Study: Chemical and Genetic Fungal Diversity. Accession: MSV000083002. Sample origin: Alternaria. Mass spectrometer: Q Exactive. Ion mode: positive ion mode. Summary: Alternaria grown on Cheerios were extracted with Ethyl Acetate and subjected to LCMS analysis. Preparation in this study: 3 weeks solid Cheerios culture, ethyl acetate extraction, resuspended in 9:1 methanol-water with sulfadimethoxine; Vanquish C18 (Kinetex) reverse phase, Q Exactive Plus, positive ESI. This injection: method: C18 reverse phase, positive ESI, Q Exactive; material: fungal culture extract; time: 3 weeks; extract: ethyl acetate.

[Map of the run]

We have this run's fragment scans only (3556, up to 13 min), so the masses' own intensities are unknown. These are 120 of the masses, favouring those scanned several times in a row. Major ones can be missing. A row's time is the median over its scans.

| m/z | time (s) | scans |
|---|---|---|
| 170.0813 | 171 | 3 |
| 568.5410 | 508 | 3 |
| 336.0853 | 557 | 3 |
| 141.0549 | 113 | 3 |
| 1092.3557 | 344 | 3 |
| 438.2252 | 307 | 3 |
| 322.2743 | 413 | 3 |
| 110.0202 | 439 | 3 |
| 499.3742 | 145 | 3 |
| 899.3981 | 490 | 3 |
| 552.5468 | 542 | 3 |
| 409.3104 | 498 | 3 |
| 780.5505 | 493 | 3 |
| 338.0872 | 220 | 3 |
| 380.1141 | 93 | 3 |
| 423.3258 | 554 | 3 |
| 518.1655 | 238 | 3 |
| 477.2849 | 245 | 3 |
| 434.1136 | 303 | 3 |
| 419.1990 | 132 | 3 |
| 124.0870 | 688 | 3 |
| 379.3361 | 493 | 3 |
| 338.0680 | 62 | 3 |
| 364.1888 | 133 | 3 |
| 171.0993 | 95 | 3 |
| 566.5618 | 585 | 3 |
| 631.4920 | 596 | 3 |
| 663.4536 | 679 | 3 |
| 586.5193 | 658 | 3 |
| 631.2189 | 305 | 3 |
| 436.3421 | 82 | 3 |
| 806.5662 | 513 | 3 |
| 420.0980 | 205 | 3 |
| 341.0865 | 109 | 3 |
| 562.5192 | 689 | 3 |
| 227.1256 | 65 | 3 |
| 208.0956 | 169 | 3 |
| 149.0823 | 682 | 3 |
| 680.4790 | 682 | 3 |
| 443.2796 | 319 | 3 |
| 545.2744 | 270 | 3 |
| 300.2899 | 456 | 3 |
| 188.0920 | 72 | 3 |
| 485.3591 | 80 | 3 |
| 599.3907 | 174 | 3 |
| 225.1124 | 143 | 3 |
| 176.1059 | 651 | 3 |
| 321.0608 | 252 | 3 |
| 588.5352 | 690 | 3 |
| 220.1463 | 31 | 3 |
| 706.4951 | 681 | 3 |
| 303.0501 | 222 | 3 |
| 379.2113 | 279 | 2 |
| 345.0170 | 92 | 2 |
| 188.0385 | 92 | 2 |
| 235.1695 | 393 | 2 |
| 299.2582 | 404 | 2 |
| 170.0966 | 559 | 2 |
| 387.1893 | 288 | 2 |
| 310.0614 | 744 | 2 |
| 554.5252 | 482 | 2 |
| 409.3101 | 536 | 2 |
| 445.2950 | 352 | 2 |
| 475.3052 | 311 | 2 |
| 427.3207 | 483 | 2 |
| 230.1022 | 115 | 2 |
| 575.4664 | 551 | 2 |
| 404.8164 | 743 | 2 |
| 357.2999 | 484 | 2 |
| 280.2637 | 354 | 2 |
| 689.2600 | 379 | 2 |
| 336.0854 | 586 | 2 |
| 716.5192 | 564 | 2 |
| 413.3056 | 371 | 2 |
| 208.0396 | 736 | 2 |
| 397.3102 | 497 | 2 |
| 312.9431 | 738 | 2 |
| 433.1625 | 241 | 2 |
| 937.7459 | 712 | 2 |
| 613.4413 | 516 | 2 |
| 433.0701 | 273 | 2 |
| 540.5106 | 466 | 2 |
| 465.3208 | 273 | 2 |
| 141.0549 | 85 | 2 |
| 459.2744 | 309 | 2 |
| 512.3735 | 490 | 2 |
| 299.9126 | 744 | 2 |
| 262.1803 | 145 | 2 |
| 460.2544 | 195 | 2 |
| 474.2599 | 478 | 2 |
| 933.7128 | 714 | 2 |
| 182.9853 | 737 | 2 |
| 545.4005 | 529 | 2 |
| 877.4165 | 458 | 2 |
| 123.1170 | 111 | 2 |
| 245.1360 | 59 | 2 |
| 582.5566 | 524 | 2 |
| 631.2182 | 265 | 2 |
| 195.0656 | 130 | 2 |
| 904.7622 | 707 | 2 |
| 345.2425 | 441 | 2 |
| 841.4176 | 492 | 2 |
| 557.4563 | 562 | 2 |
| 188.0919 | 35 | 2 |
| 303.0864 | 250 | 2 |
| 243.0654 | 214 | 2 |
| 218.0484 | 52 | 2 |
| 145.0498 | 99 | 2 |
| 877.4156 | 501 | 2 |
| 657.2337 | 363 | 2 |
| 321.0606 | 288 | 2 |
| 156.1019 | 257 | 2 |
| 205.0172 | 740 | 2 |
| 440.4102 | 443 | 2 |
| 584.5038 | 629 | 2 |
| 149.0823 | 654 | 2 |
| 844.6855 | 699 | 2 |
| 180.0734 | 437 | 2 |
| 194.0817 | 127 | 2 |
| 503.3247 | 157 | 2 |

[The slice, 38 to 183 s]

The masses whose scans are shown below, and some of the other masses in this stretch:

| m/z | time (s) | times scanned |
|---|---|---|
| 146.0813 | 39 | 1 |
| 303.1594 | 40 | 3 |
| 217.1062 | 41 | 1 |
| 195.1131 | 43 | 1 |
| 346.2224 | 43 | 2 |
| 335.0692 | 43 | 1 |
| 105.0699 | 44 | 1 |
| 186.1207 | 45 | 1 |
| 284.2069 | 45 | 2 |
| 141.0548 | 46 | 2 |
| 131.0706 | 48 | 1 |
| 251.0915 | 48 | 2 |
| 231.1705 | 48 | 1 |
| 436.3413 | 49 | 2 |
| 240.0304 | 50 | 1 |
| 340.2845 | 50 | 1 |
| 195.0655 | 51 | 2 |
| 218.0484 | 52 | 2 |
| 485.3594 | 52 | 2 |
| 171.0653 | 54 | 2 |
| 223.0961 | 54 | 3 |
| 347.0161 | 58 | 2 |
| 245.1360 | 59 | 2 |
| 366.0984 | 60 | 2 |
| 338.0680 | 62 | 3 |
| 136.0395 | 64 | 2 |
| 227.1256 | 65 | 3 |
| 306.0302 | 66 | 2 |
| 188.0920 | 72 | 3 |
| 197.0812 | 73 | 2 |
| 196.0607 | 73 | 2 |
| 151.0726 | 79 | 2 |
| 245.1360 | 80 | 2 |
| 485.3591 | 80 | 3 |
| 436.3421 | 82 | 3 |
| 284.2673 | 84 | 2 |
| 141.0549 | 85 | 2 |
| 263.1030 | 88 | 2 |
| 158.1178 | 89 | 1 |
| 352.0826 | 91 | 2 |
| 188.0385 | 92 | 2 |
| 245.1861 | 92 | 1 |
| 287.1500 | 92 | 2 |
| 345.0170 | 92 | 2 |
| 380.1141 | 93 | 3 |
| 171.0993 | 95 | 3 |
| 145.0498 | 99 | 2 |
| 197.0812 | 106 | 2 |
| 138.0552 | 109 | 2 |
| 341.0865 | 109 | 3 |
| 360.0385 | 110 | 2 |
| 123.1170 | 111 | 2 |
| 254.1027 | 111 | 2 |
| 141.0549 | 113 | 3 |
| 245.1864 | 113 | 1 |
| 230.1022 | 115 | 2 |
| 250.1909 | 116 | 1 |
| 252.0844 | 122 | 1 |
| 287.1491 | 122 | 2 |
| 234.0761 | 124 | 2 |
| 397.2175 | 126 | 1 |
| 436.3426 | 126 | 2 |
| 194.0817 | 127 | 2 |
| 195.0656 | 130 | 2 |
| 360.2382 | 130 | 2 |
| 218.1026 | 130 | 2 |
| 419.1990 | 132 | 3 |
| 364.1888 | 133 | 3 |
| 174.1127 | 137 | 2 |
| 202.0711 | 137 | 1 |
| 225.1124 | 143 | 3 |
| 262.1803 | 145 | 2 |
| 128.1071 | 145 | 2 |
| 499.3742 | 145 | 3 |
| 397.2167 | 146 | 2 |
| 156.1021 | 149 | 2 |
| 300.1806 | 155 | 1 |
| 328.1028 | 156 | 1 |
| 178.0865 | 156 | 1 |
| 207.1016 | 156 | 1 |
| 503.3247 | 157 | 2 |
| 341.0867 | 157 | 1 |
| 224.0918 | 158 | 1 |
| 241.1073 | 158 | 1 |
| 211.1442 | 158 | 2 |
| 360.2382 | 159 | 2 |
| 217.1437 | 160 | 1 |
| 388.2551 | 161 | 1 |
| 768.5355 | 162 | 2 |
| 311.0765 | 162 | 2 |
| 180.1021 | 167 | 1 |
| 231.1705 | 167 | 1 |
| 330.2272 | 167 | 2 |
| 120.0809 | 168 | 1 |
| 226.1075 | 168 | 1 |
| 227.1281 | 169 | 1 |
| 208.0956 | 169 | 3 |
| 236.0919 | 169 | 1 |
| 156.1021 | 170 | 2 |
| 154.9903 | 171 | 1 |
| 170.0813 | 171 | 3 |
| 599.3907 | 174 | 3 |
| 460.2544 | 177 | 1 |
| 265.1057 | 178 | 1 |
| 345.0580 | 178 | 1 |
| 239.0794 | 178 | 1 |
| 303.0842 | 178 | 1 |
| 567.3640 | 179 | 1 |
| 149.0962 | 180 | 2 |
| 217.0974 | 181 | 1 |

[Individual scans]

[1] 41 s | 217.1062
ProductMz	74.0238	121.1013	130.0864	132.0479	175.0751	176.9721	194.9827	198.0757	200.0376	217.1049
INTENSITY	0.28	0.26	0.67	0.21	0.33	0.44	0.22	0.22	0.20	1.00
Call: No confident match or formula.

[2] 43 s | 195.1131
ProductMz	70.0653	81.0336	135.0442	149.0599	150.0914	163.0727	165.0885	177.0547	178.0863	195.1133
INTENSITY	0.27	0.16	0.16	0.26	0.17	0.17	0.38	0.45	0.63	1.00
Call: Best ion formula, uncertain: C10H15N2O2+. (p = 0.78).
Annotated peaks: 195.1133 = C10H15N2O2+ (precursor); 178.0863 = C10H12NO2+ (loss of NH3); 150.0914 = C9H12NO+ (loss of CH3NO); 149.0599 = C9H9O2+ (loss of CH6N2); 135.0442 = C8H7O2+ (loss of C2H8N2); 81.0336 = C5H5O+; 70.0653 = C4H8N+
Ranked candidates for C10H14N2O2 [M+H]+: O=C1C2CCCN2C(=O)C2CCCN12: 22%; C=CCC1NC(=O)C2CCCN2C1=O: 5%; none of these: 73%

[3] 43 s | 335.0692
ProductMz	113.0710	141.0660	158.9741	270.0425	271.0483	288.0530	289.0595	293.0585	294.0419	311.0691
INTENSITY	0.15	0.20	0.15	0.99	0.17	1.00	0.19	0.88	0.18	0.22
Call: Neutral losses: C2H2O to 293.0585. By mass alone: 141.0660 C6H9N2O2+, 113.0710 C5H9N2O+.

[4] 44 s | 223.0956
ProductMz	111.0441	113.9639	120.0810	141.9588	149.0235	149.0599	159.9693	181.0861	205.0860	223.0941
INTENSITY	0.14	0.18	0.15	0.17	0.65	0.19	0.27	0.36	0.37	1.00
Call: Neutral losses: H2O to 205.0860, C2H2O to 181.0861. By mass alone: 120.0810 C8H10N+, 111.0441 C6H7O2+.

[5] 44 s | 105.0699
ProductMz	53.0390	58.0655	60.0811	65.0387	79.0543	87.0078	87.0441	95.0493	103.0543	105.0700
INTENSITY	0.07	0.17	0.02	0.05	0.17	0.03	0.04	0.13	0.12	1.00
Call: Composition C8H9+; not identified further. May be an in-source fragment.

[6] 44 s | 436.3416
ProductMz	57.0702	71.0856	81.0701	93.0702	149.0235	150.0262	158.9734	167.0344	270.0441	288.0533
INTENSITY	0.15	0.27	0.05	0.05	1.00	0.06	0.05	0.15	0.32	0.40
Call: Ion C26H46NO4+, likely [M+NH4]+ of C26H42O4; structure open. (p = 0.86). Class: Benzene and substituted derivatives.
Annotated peaks: 167.0344 = C8H7O4+; 149.0235 = C8H5O3+; 93.0702 = C7H9+; 81.0701 = C6H9+; 71.0856 = C5H11+; 57.0702 = C4H9+
Ranked candidates for C26H42O4 [M+NH4]+: Dinonyl phthalate, CCCCCCCCCOC(=O)c1ccccc1C(=O)OCCCCCCCCC: 11%; Octyl decyl phthalate, CCCCCCCCCCOC(=O)c1ccccc1C(=O)OCCCCCCCC: 5%; 1-O-heptyl 2-O-undecyl benzene-1,2-dicarboxylate, CCCCCCCCCCCOC(=O)c1ccccc1C(=O)OCCCCCCC: 4%; bis(2-ethylheptyl) benzene-1,2-dicarboxylate, CCCCCC(CC)COC(=O)c1ccccc1C(=O)OCC(CC)CCCCC: 3%; none of these: 77%

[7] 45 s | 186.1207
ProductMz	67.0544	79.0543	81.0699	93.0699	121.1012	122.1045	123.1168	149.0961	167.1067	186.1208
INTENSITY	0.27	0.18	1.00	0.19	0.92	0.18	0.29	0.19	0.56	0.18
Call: Ion C10H17O3+, likely [M+H]+ of C10H16O3; structure open. The selected precursor is its M+1 isotope peak. (p = 0.88)

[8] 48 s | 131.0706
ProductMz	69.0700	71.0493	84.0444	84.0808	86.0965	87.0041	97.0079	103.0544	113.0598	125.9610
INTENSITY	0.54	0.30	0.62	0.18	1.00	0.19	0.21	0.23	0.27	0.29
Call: Neutral losses: H2O to 113.0598, C2H4O2 to 71.0493. By mass alone: 113.0598 C6H9O2+, 84.0444 C4H6NO+, 71.0493 C4H7O+, 69.0700 C5H9+.

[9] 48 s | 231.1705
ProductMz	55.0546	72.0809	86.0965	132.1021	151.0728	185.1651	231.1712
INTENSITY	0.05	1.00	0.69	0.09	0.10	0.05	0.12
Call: Ion C11H23N2O3+, likely [M+H]+ of C11H22N2O3; structure open. (p = 1.00). Class: Carboxylic acids and derivatives.
Annotated peaks: 231.1712 = C11H23N2O3+ (precursor); 185.1651 = C10H21N2O+ (loss of CH2O2); 132.1021 = C6H14NO2+ (loss of C5H9NO); 86.0965 = C5H12N+; 72.0809 = C4H10N+; 55.0546 = C4H7+
Ranked candidates for C11H22N2O3 [M+H]+: Valylleucine, CC(C)CC(NC(=O)C(N)C(C)C)C(=O)O: 14%; ValylIsoleucine, CCC(C)C(NC(=O)C(N)C(C)C)C(=O)O: 6%; none of these: 80%

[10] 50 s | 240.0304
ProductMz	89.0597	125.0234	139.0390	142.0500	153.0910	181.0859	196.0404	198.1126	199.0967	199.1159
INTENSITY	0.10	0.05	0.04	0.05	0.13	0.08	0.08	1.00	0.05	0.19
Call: Best ion formula, uncertain: C8H11NNaO4S+. Another ion of the same compound would help confirm this. Much of the strong signal is not assigned to this ion.

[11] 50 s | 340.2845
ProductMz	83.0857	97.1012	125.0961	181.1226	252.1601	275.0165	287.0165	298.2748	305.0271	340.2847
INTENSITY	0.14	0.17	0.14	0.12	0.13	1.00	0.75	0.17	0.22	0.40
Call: Composition C20H38NO3+; not identified further. A better scan would help confirm this. Much of the strong signal is not assigned to this ion.

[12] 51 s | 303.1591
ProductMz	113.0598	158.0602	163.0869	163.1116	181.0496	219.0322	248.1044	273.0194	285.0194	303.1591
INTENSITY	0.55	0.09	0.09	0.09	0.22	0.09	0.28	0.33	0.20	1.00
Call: Best ion formula, uncertain: C18H23O4+. (p = 0.62).
Annotated peaks: 303.1591 = C18H23O4+ (precursor); 248.1044 = C14H16O4+•; 181.0496 = C9H9O4+; 163.1116 = C11H15O+; 113.0598 = C6H9O2+
Ranked candidates for C18H22O4 [M+H]+: prosolanapyrone III, CC=CC=CCCCCC=Cc1cc(OC)c(C=O)c(=O)o1: 16%; Solanapyrone A, COc1cc(C2C(C)C=CC3CCCCC32)oc(=O)c1C=O: 15%; none of these: 69%

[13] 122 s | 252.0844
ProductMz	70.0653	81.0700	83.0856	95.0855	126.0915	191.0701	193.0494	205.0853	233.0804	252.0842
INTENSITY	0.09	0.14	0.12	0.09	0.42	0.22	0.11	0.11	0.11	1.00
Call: Composition C10H15NNaO5+; not identified further. Another ion of the same compound would help confirm this. (p = 0.98).
Annotated peaks: 252.0842 = C10H15NNaO5+ (precursor); 193.0494 = C10H9O4+; 126.0915 = C7H12NO+; 95.0855 = C7H11+; 83.0856 = C6H11+; 81.0700 = C6H9+; 70.0653 = C4H8N+

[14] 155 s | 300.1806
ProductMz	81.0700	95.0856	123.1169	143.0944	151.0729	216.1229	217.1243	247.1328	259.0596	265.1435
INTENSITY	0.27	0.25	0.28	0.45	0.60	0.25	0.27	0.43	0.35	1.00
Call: Composition C15H26NO5+; not identified further. (p = 0.99).
Annotated peaks: 265.1435 = C15H21O4+ (loss of H2O + NH3); 247.1328 = C15H19O3+ (loss of 2 H2O + NH3); 216.1229 = C10H18NO4+ (loss of C5H8O); 123.1169 = C9H15+; 95.0856 = C7H11+; 81.0700 = C6H9+

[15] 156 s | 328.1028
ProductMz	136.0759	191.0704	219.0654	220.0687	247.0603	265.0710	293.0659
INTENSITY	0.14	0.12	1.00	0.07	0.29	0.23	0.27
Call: Composition C14H18NO8+; not identified further. (p = 1.00).
Annotated peaks: 293.0659 = C14H13O7+ (loss of H2O + NH3); 265.0710 = C13H13O6+ (loss of CH5NO2); 247.0603 = C13H11O5+; 219.0654 = C12H11O4+; 191.0704 = C11H11O3+

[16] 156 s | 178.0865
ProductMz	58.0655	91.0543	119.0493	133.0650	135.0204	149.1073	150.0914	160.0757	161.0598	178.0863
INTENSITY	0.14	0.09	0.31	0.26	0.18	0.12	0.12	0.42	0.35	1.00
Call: Composition C10H12NO2+; not identified further. (p = 1.00).
Annotated peaks: 178.0863 = C10H12NO2+ (precursor); 161.0598 = C10H9O2+ (loss of NH3); 160.0757 = C10H10NO+ (loss of H2O); 150.0914 = C9H12NO+ (loss of CO); 133.0650 = C9H9O+ (loss of CH3NO); 119.0493 = C8H7O+ (loss of C2H5NO); 91.0543 = C7H7+ (loss of C3H5NO2); 58.0655 = C3H8N+

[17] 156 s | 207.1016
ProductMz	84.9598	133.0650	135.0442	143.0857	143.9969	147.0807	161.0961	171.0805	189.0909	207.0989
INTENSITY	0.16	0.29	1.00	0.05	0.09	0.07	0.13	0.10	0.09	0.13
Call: Composition C12H15O3+; not identified further. (p = 0.99).
Annotated peaks: 189.0909 = C12H13O2+ (loss of H2O); 171.0805 = C12H11O+ (loss of 2 H2O); 161.0961 = C11H13O+ (loss of CH2O2); 147.0807 = C10H11O+ (loss of C2H4O2); 143.0857 = C11H11+ (loss of CH2O2 + H2O); 135.0442 = C8H7O2+ (loss of C4H8O); 133.0650 = C9H9O+ (loss of C3H6O2)

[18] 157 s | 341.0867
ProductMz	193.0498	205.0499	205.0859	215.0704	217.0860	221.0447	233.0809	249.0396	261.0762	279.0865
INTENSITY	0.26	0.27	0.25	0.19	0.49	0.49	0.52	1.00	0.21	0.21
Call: Formula C15H16O9 ([M+H]+), rings plus double bonds: 8. No structure assigned.
Annotated peaks: 279.0865 = C14H15O6+ (loss of CH2O3); 261.0762 = C14H13O5+ (loss of CH4O4); 249.0396 = C12H9O6+ (loss of C3H8O3); 233.0809 = C13H13O4+; 221.0447 = C11H9O5+; 217.0860 = C13H13O3+; 215.0704 = C13H11O3+; 205.0859 = C12H13O3+; 205.0499 = C11H9O4+; 193.0498 = C10H9O4+

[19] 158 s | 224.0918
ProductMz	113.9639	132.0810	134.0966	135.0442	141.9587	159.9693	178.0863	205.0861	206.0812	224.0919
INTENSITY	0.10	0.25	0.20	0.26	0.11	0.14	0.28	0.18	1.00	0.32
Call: Ion C11H14NO4+, likely [M+H]+ of C11H13NO4; structure open. (p = 0.86).
Annotated peaks: 224.0919 = C11H14NO4+ (precursor); 206.0812 = C11H12NO3+ (loss of H2O); 178.0863 = C10H12NO2+ (loss of CH2O2); 135.0442 = C8H7O2+ (loss of C3H7NO2); 134.0966 = C9H12N+ (loss of C2H2O4); 132.0810 = C9H10N+ (loss of C2H4O4)

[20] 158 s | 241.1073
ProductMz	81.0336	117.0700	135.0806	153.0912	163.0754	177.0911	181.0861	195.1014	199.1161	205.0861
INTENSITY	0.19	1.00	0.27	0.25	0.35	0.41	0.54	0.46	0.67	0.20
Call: Ion C12H17O5+, likely [M+H]+ of C12H16O5; structure open. (p = 0.92).
Annotated peaks: 205.0861 = C12H13O3+ (loss of 2 H2O); 195.1014 = C11H15O3+ (loss of CH2O2); 181.0861 = C10H13O3+ (loss of C2H4O2); 177.0911 = C11H13O2+ (loss of CH2O2 + H2O); 163.0754 = C10H11O2+ (loss of C2H6O3); 153.0912 = C9H13O2+ (loss of C3H4O3); 135.0806 = C9H11O+; 117.0700 = C9H9+; 81.0336 = C5H5O+
Ranked candidates for C12H16O5 [M+H]+: 2-carboxyethyl-5-furanpentanoic acid, O=C(O)CCCCc1ccc(CCC(=O)O)o1: 18%; 3-methyl-5-carboxypropyl-2-furanpropanoic acid, Cc1cc(CCCC(=O)O)oc1CCC(=O)O: 4%; none of these: 78%

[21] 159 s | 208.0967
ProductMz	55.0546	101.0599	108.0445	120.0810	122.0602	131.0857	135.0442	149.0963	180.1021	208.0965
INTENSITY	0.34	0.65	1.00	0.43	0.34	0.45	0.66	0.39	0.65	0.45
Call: Composition C11H14NO3+; not identified further. (p = 0.99).
Annotated peaks: 208.0965 = C11H14NO3+ (precursor); 180.1021 = C10H14NO2+ (loss of CO); 149.0963 = C10H13O+ (loss of CHNO2); 135.0442 = C8H7O2+ (loss of C3H7NO); 131.0857 = C10H11+ (loss of CH3NO3); 122.0602 = C7H8NO+ (loss of C4H6O2); 120.0810 = C8H10N+ (loss of C3H4O3); 108.0445 = C6H6NO+; 101.0599 = C5H9O2+; 55.0546 = C4H7+
Ranked candidates: 5-[2-formyl-5-(hydroxymethyl)pyrrol-1-yl]pentanoic acid, O=Cc1ccc(CO)n1CCCCC(=O)O as [M+H-H2O]+ (in silico): 6%; CC(C)C1C(=O)OCc2ccc(C=O)n21 as [M+H]+: 6%; CC(CC(=O)O)Cn1c(C=O)ccc1CO as [M+H-H2O]+ (in silico): 3%; none of these: 85%

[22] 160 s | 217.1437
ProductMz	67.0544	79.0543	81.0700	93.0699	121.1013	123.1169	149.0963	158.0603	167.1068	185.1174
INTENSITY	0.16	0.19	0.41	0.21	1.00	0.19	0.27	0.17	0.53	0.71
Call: Ion C11H21O4+, likely [M+H]+ of C11H20O4; structure open. (p = 0.96).
Annotated peaks: 185.1174 = C10H17O3+ (loss of CH4O); 167.1068 = C10H15O2+; 149.0963 = C10H13O+; 123.1169 = C9H15+ (loss of C2H6O4); 121.1013 = C9H13+; 93.0699 = C7H9+; 81.0700 = C6H9+; 79.0543 = C6H7+; 67.0544 = C5H7+

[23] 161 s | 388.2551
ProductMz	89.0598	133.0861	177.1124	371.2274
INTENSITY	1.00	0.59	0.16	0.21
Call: Octaethylene glycol, OCCOCCOCCOCCOCCOCCOCCOCCO; C16H34O9, [M+NH4]+. No standard was run. (p = 0.90). Class: Organooxygen compounds.
Annotated peaks: 371.2274 = C16H35O9+ (loss of NH3); 177.1124 = C8H17O4+ (*CCOCCOCCOCCO); 133.0861 = C6H13O3+ (*CCOCCOCCO); 89.0598 = C4H9O2+ (*CCOCCO)
Ranked candidates for C16H34O9 [M+NH4]+: Octaethylene glycol, OCCOCCOCCOCCOCCOCCOCCOCCO: 90%; none of these: 10%

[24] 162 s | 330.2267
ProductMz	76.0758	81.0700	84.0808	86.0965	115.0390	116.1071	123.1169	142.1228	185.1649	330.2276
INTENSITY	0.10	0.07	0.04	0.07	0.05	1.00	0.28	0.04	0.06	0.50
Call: Ion C17H32NO5+, likely [M+H]+ of C17H31NO5; structure open. (p = 0.96). Class: Fatty Acyls.
Annotated peaks: 330.2276 = C17H32NO5+ (precursor); 142.1228 = C8H16NO+; 123.1169 = C9H15+; 116.1071 = C6H14NO+; 115.0390 = C5H7O3+; 86.0965 = C5H12N+; 84.0808 = C5H10N+; 81.0700 = C6H9+; 76.0758 = C3H10NO+
Ranked candidates for C17H31NO5 [M+H]+: COCCN1C(C)(C)CC(OC(=O)CCCC(=O)O)CC1(C)C (in silico): 9%; COCCN1C(C)(C)CC(OC(=O)CCC(=O)OC)CC1(C)C (in silico): 6%; none of these: 85%

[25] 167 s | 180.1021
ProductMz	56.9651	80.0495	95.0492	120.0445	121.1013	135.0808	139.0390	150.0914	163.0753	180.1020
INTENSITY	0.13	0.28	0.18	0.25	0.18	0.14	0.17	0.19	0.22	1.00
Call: Composition C10H14NO2+; not identified further. (p = 0.99).
Annotated peaks: 180.1020 = C10H14NO2+ (precursor); 163.0753 = C10H11O2+ (loss of NH3); 150.0914 = C9H12NO+ (loss of CH2O); 135.0808 = C9H11O+ (loss of CH3NO); 121.1013 = C9H13+ (loss of CHNO2); 120.0445 = C7H6NO+ (loss of C3H8O); 95.0492 = C6H7O+ (loss of C4H7NO); 80.0495 = C5H6N+

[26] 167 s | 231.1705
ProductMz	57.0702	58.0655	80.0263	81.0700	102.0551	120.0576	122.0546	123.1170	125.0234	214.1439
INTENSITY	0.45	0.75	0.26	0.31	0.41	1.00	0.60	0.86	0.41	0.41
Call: Ion C11H23N2O3+, likely [M+NH4]+ of C11H19NO3; structure open. (p = 0.75).
Annotated peaks: 214.1439 = C11H20NO3+ (loss of NH3); 125.0234 = C6H5O3+; 123.1170 = C9H15+; 120.0576 = C8H8O+•; 102.0551 = C4H8NO2+; 81.0700 = C6H9+; 80.0263 = C5H4O+•; 58.0655 = C3H8N+; 57.0702 = C4H9+

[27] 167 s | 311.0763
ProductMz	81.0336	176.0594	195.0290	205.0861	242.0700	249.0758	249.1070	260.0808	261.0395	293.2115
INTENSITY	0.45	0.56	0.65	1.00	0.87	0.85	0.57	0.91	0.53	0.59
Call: Composition C14H15O8+; not identified further. (p = 0.92).
Annotated peaks: 261.0395 = C13H9O6+; 249.0758 = C13H13O5+ (loss of CH2O3); 205.0861 = C12H13O3+; 195.0290 = C9H7O5+; 81.0336 = C5H5O+

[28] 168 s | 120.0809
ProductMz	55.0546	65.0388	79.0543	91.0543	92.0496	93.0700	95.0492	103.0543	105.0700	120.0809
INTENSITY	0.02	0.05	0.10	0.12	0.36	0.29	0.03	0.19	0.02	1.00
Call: Composition C8H10N+; not identified further. (p = 1.00).
Annotated peaks: 120.0809 = C8H10N+ (precursor); 103.0543 = C8H7+ (loss of NH3); 93.0700 = C7H9+ (loss of HCN); 92.0496 = C6H6N+ (loss of C2H4); 91.0543 = C7H7+ (loss of CH3N); 79.0543 = C6H7+ (loss of C2H3N); 65.0388 = C5H5+ (loss of C3H5N); 55.0546 = C4H7+ (loss of C4H3N)

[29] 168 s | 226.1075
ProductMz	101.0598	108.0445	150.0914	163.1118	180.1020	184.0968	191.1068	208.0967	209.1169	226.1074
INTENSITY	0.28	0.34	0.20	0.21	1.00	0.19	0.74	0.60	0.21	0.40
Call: Ion C11H16NO4+, likely [M+H]+ of C11H15NO4; structure open. (p = 0.96).
Annotated peaks: 226.1074 = C11H16NO4+ (precursor); 208.0967 = C11H14NO3+ (loss of H2O); 184.0968 = C9H14NO3+ (loss of C2H2O); 180.1020 = C10H14NO2+ (loss of CH2O2); 150.0914 = C9H12NO+ (loss of C2H4O3); 108.0445 = C6H6NO+; 101.0598 = C5H9O2+
Ranked candidates for C11H15NO4 [M+H]+: 5-[2-formyl-5-(hydroxymethyl)pyrrol-1-yl]pentanoic acid, O=Cc1ccc(CO)n1CCCCC(=O)O (in silico): 11%; none of these: 89%

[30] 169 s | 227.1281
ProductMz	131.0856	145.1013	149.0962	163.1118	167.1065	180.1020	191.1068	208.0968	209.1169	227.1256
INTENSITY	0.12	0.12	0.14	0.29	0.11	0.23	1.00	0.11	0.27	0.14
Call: Ion C12H19O4+, likely [M+H]+ of C12H18O4; structure open. (p = 0.92).
Annotated peaks: 227.1256 = C12H19O4+ (precursor); 209.1169 = C12H17O3+ (loss of H2O); 191.1068 = C12H15O2+ (loss of 2 H2O); 167.1065 = C10H15O2+ (loss of C2H4O2); 163.1118 = C11H15O+ (loss of CH2O2 + H2O); 149.0962 = C10H13O+ (loss of C2H6O3); 145.1013 = C11H13+; 131.0856 = C10H11+
Ranked candidates for C12H18O4 [M+H]+: 12-hydroxyjasmonic acid, O=C(O)CC1CCC(=O)C1CC=CCCO: 11%; none of these: 89%

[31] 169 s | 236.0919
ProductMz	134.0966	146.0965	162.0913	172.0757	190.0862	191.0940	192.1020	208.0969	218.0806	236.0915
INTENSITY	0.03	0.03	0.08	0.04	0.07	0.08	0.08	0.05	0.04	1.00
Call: Ion C12H14NO4+, likely [M+H]+ of C12H13NO4; structure open. (p = 0.79).
Annotated peaks: 236.0915 = C12H14NO4+ (precursor); 218.0806 = C12H12NO3+ (loss of H2O); 208.0969 = C11H14NO3+ (loss of CO); 192.1020 = C11H14NO2+ (loss of CO2); 191.0940 = C11H13NO2+•; 190.0862 = C11H12NO2+ (loss of CH2O2); 172.0757 = C11H10NO+ (loss of CH2O2 + H2O); 162.0913 = C10H12NO+ (loss of C2H2O3); 146.0965 = C10H12N+ (loss of C2H2O4); 134.0966 = C9H12N+

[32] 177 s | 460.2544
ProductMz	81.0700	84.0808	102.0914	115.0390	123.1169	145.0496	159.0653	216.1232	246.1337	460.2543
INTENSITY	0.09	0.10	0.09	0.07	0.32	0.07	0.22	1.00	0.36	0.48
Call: Best ion formula, uncertain: C22H38NO9+. (p = 0.87).
Annotated peaks: 460.2543 = C22H38NO9+ (precursor); 246.1337 = C11H20NO5+; 216.1232 = C10H18NO4+; 159.0653 = C7H11O4+; 145.0496 = C6H9O4+; 123.1169 = C9H15+; 115.0390 = C5H7O3+; 102.0914 = C5H12NO+; 84.0808 = C5H10N+; 81.0700 = C6H9+

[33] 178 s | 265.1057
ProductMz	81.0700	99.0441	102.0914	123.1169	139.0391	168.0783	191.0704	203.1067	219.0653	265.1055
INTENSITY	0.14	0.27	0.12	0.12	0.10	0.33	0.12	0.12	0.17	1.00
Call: By mass alone: 139.0391 C7H7O3+, 123.1169 C9H15+, 102.0914 C5H12NO+, 99.0441 C5H7O2+, 81.0700 C6H9+.

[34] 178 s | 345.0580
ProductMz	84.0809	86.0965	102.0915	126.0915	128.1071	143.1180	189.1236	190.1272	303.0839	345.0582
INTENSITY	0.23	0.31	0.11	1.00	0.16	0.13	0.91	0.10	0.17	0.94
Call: Tentative formulas, best first: C13H17N2O5S2+ 0.32. By mass alone: 143.1180 C7H15N2O+, 128.1071 C7H14NO+, 126.0915 C7H12NO+, 102.0915 C5H12NO+, 86.0965 C5H12N+, 84.0809 C5H10N+.

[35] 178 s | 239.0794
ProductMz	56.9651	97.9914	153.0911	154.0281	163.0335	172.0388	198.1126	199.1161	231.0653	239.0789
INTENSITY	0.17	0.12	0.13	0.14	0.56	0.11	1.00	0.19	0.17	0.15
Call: Composition C12H12N2NaO2+; not identified further. Another ion of the same compound would help confirm this. Much of the strong signal is not assigned to this ion.

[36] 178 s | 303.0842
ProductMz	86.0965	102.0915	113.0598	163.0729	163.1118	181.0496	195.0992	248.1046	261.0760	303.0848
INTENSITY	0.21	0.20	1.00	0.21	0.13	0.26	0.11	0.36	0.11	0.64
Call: By mass alone: 163.1118 C11H15O+, 113.0598 C6H9O2+, 102.0915 C5H12NO+, 86.0965 C5H12N+.

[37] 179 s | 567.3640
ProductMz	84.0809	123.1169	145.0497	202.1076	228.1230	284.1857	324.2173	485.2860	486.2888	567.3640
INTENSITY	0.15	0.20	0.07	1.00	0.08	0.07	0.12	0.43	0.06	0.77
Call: Ion C30H51N2O8+, likely [M+H]+ of C30H50N2O8; structure open. (p = 0.89).
Annotated peaks: 567.3640 = C30H51N2O8+ (precursor); 485.2860 = C24H41N2O8+ (loss of C6H10); 324.2173 = C18H30NO4+; 284.1857 = C15H26NO4+; 228.1230 = C11H18NO4+; 202.1076 = C9H16NO4+; 145.0497 = C6H9O4+; 123.1169 = C9H15+; 84.0809 = C5H10N+

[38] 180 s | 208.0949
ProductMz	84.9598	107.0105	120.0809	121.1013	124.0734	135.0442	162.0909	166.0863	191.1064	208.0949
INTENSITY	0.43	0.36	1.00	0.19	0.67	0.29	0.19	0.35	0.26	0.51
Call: Ion C9H15NNaO3+, likely [M+Na]+ of C9H15NO3; structure open. Another ion of the same compound would help confirm this. (p = 0.72).
Annotated peaks: 208.0949 = C9H15NNaO3+ (precursor); 166.0863 = C9H12NO2+; 135.0442 = C8H7O2+; 124.0734 = C5H11NNaO+ (loss of C4H4O2); 121.1013 = C9H13+ (loss of H2NNaO3); 120.0809 = C8H10N+; 107.0105 = C4H4NaO2+

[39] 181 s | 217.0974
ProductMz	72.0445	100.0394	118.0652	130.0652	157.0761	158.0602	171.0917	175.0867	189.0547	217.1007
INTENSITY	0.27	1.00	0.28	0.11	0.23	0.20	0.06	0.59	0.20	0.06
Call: Likely N-Acetyl-beta-oxotryptamine, CC(=O)NCC(=O)c1c[nH]c2ccccc12 (C12H12N2O2, [M+H]+). (p = 0.70). Class: Indoles and derivatives.
Annotated peaks: 175.0867 = C10H11N2O+ (loss of C2H2O); 171.0917 = C11H11N2+ (loss of CH2O2); 158.0602 = C10H8NO+ (*CC(=O)c1c[nH]c2ccccc12); 157.0761 = C10H9N2+ (loss of C2H4O2); 130.0652 = C9H8N+ indolylmethyl (quinolinium); 118.0652 = C8H8N+ (*c1c[nH]c2ccccc12); 100.0394 = C4H6NO2+ (*C(=O)CNC(C)=O); 72.0445 = C3H6NO+
Ranked candidates for C12H12N2O2 [M+H]+: N-Acetyl-beta-oxotryptamine, CC(=O)NCC(=O)c1c[nH]c2ccccc12: 70%; N-[(1S)-1-(1H-indol-3-yl)-2-oxoethyl]acetamide, CC(=O)NC(C=O)c1c[nH]c2ccccc12: 4%; none of these: 26%

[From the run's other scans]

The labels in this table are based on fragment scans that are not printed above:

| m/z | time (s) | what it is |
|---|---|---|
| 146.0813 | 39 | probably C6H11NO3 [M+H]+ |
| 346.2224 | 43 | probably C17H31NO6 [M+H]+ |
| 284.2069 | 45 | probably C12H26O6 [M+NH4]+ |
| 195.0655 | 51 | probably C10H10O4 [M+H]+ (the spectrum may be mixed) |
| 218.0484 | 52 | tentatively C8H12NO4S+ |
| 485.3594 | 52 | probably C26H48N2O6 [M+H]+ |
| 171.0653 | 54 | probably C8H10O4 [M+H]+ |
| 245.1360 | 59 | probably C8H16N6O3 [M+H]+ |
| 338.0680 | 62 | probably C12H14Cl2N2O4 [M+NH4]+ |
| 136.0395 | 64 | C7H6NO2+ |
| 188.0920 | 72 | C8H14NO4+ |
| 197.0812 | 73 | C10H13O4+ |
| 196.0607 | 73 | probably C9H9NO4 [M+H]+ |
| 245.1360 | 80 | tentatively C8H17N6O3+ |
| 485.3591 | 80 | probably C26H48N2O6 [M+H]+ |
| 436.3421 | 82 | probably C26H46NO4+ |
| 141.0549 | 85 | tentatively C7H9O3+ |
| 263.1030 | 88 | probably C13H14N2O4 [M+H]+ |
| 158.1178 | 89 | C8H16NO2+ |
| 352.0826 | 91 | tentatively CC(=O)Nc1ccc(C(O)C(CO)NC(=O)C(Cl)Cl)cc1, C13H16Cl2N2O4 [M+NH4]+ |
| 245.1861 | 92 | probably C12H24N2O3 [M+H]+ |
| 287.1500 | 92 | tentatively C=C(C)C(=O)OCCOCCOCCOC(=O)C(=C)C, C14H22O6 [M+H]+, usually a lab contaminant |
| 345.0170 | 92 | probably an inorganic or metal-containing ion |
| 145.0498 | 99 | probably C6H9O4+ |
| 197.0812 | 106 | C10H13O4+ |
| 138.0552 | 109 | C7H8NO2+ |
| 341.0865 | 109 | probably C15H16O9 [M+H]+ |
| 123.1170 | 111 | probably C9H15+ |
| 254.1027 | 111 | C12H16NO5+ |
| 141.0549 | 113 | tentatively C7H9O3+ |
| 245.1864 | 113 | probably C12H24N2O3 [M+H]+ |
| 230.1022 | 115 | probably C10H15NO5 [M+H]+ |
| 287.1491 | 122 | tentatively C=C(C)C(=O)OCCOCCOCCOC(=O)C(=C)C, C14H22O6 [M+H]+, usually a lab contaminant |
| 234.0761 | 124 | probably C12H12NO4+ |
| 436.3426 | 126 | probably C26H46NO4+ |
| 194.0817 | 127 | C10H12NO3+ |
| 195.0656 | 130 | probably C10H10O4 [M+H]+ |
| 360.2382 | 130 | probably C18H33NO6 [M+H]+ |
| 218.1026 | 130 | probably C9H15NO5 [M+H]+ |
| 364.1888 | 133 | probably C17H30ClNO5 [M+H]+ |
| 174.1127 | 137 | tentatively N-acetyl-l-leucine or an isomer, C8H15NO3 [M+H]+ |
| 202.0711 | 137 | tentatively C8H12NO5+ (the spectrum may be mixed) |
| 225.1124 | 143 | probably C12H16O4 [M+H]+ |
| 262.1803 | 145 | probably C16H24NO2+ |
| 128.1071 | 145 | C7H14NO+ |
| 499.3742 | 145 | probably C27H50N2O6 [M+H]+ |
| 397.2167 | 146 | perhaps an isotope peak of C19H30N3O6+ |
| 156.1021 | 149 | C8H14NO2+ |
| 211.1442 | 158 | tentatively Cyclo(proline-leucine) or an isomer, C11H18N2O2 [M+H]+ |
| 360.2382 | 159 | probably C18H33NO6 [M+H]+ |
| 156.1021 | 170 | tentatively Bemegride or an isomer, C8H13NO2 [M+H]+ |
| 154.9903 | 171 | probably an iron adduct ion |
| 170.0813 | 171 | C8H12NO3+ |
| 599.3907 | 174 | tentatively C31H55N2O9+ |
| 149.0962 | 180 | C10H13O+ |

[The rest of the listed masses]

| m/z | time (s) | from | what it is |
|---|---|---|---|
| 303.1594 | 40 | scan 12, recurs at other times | tentatively C18H23O4+ (perhaps background, or a peak's tail) |
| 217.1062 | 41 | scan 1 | unassigned |
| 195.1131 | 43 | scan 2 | tentatively C10H15N2O2+ |
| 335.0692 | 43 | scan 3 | unassigned |
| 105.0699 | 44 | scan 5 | probably C8H9+ |
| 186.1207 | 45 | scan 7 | perhaps an isotope peak of C10H17O3+ |
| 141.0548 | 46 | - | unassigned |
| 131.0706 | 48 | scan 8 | unassigned |
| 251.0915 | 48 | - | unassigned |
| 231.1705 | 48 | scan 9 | probably C11H22N2O3 [M+H]+ |
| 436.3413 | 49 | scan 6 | probably C26H42O4 [M+NH4]+ |
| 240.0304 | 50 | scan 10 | tentatively C8H11NNaO4S+ (the spectrum may be mixed) |
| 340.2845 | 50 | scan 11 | probably C20H38NO3+ (the spectrum may be mixed) |
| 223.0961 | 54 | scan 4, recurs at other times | unassigned (perhaps background, or a peak's tail) |
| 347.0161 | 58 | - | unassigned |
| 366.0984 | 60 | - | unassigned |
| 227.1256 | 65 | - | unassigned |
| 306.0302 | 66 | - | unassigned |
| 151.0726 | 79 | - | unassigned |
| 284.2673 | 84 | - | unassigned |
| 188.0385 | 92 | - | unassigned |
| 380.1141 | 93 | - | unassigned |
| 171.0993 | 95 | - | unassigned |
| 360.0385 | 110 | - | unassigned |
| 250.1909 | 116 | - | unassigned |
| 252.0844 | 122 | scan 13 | probably C10H15NNaO5+ |
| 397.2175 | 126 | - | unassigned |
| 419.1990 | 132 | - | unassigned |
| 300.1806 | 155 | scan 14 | C15H26NO5+ |
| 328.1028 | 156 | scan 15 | C14H18NO8+ |
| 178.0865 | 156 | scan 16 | C10H12NO2+ |
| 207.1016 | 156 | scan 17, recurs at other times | C12H15O3+ (perhaps background, or a peak's tail) |
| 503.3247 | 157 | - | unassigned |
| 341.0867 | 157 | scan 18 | probably C15H16O9 [M+H]+ |
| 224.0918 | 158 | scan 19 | probably C11H13NO4 [M+H]+ |
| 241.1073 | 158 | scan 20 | probably C12H16O5 [M+H]+ |
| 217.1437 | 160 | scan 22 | probably C11H20O4 [M+H]+ |
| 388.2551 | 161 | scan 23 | Octaethylene glycol, C16H34O9 [M+NH4]+, usually a lab contaminant |
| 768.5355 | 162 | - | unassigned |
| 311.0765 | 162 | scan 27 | C14H15O8+ |
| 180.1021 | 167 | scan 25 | C10H14NO2+ |
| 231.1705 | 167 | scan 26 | probably C11H19NO3 [M+NH4]+ |
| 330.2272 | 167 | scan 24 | probably C17H31NO5 [M+H]+ |
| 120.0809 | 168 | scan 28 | C8H10N+ |
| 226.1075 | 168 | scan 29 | probably C11H15NO4 [M+H]+ |
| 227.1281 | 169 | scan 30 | probably C12H18O4 [M+H]+ |
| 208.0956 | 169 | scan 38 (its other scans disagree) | probably C9H15NO3 [M+Na]+ |
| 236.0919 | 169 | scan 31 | probably C12H13NO4 [M+H]+ |
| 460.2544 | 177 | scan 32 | tentatively C22H38NO9+ |
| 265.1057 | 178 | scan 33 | unassigned |
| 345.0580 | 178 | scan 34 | unassigned |
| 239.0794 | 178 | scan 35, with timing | probably [M+Na]+ of the molecule that gives 217.0974 (likely N-Acetyl-beta-oxotryptamine) |
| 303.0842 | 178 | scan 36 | unassigned |
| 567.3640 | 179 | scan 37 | probably C30H50N2O8 [M+H]+ |
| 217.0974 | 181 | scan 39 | likely N-Acetyl-beta-oxotryptamine, C12H12N2O2 [M+H]+ |

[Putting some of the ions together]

- At 181 s, 2 masses probably come from one molecule, likely N-Acetyl-beta-oxotryptamine (C12H12N2O2): 217.0974 [M+H]+ and 239.0794 [M+Na]+.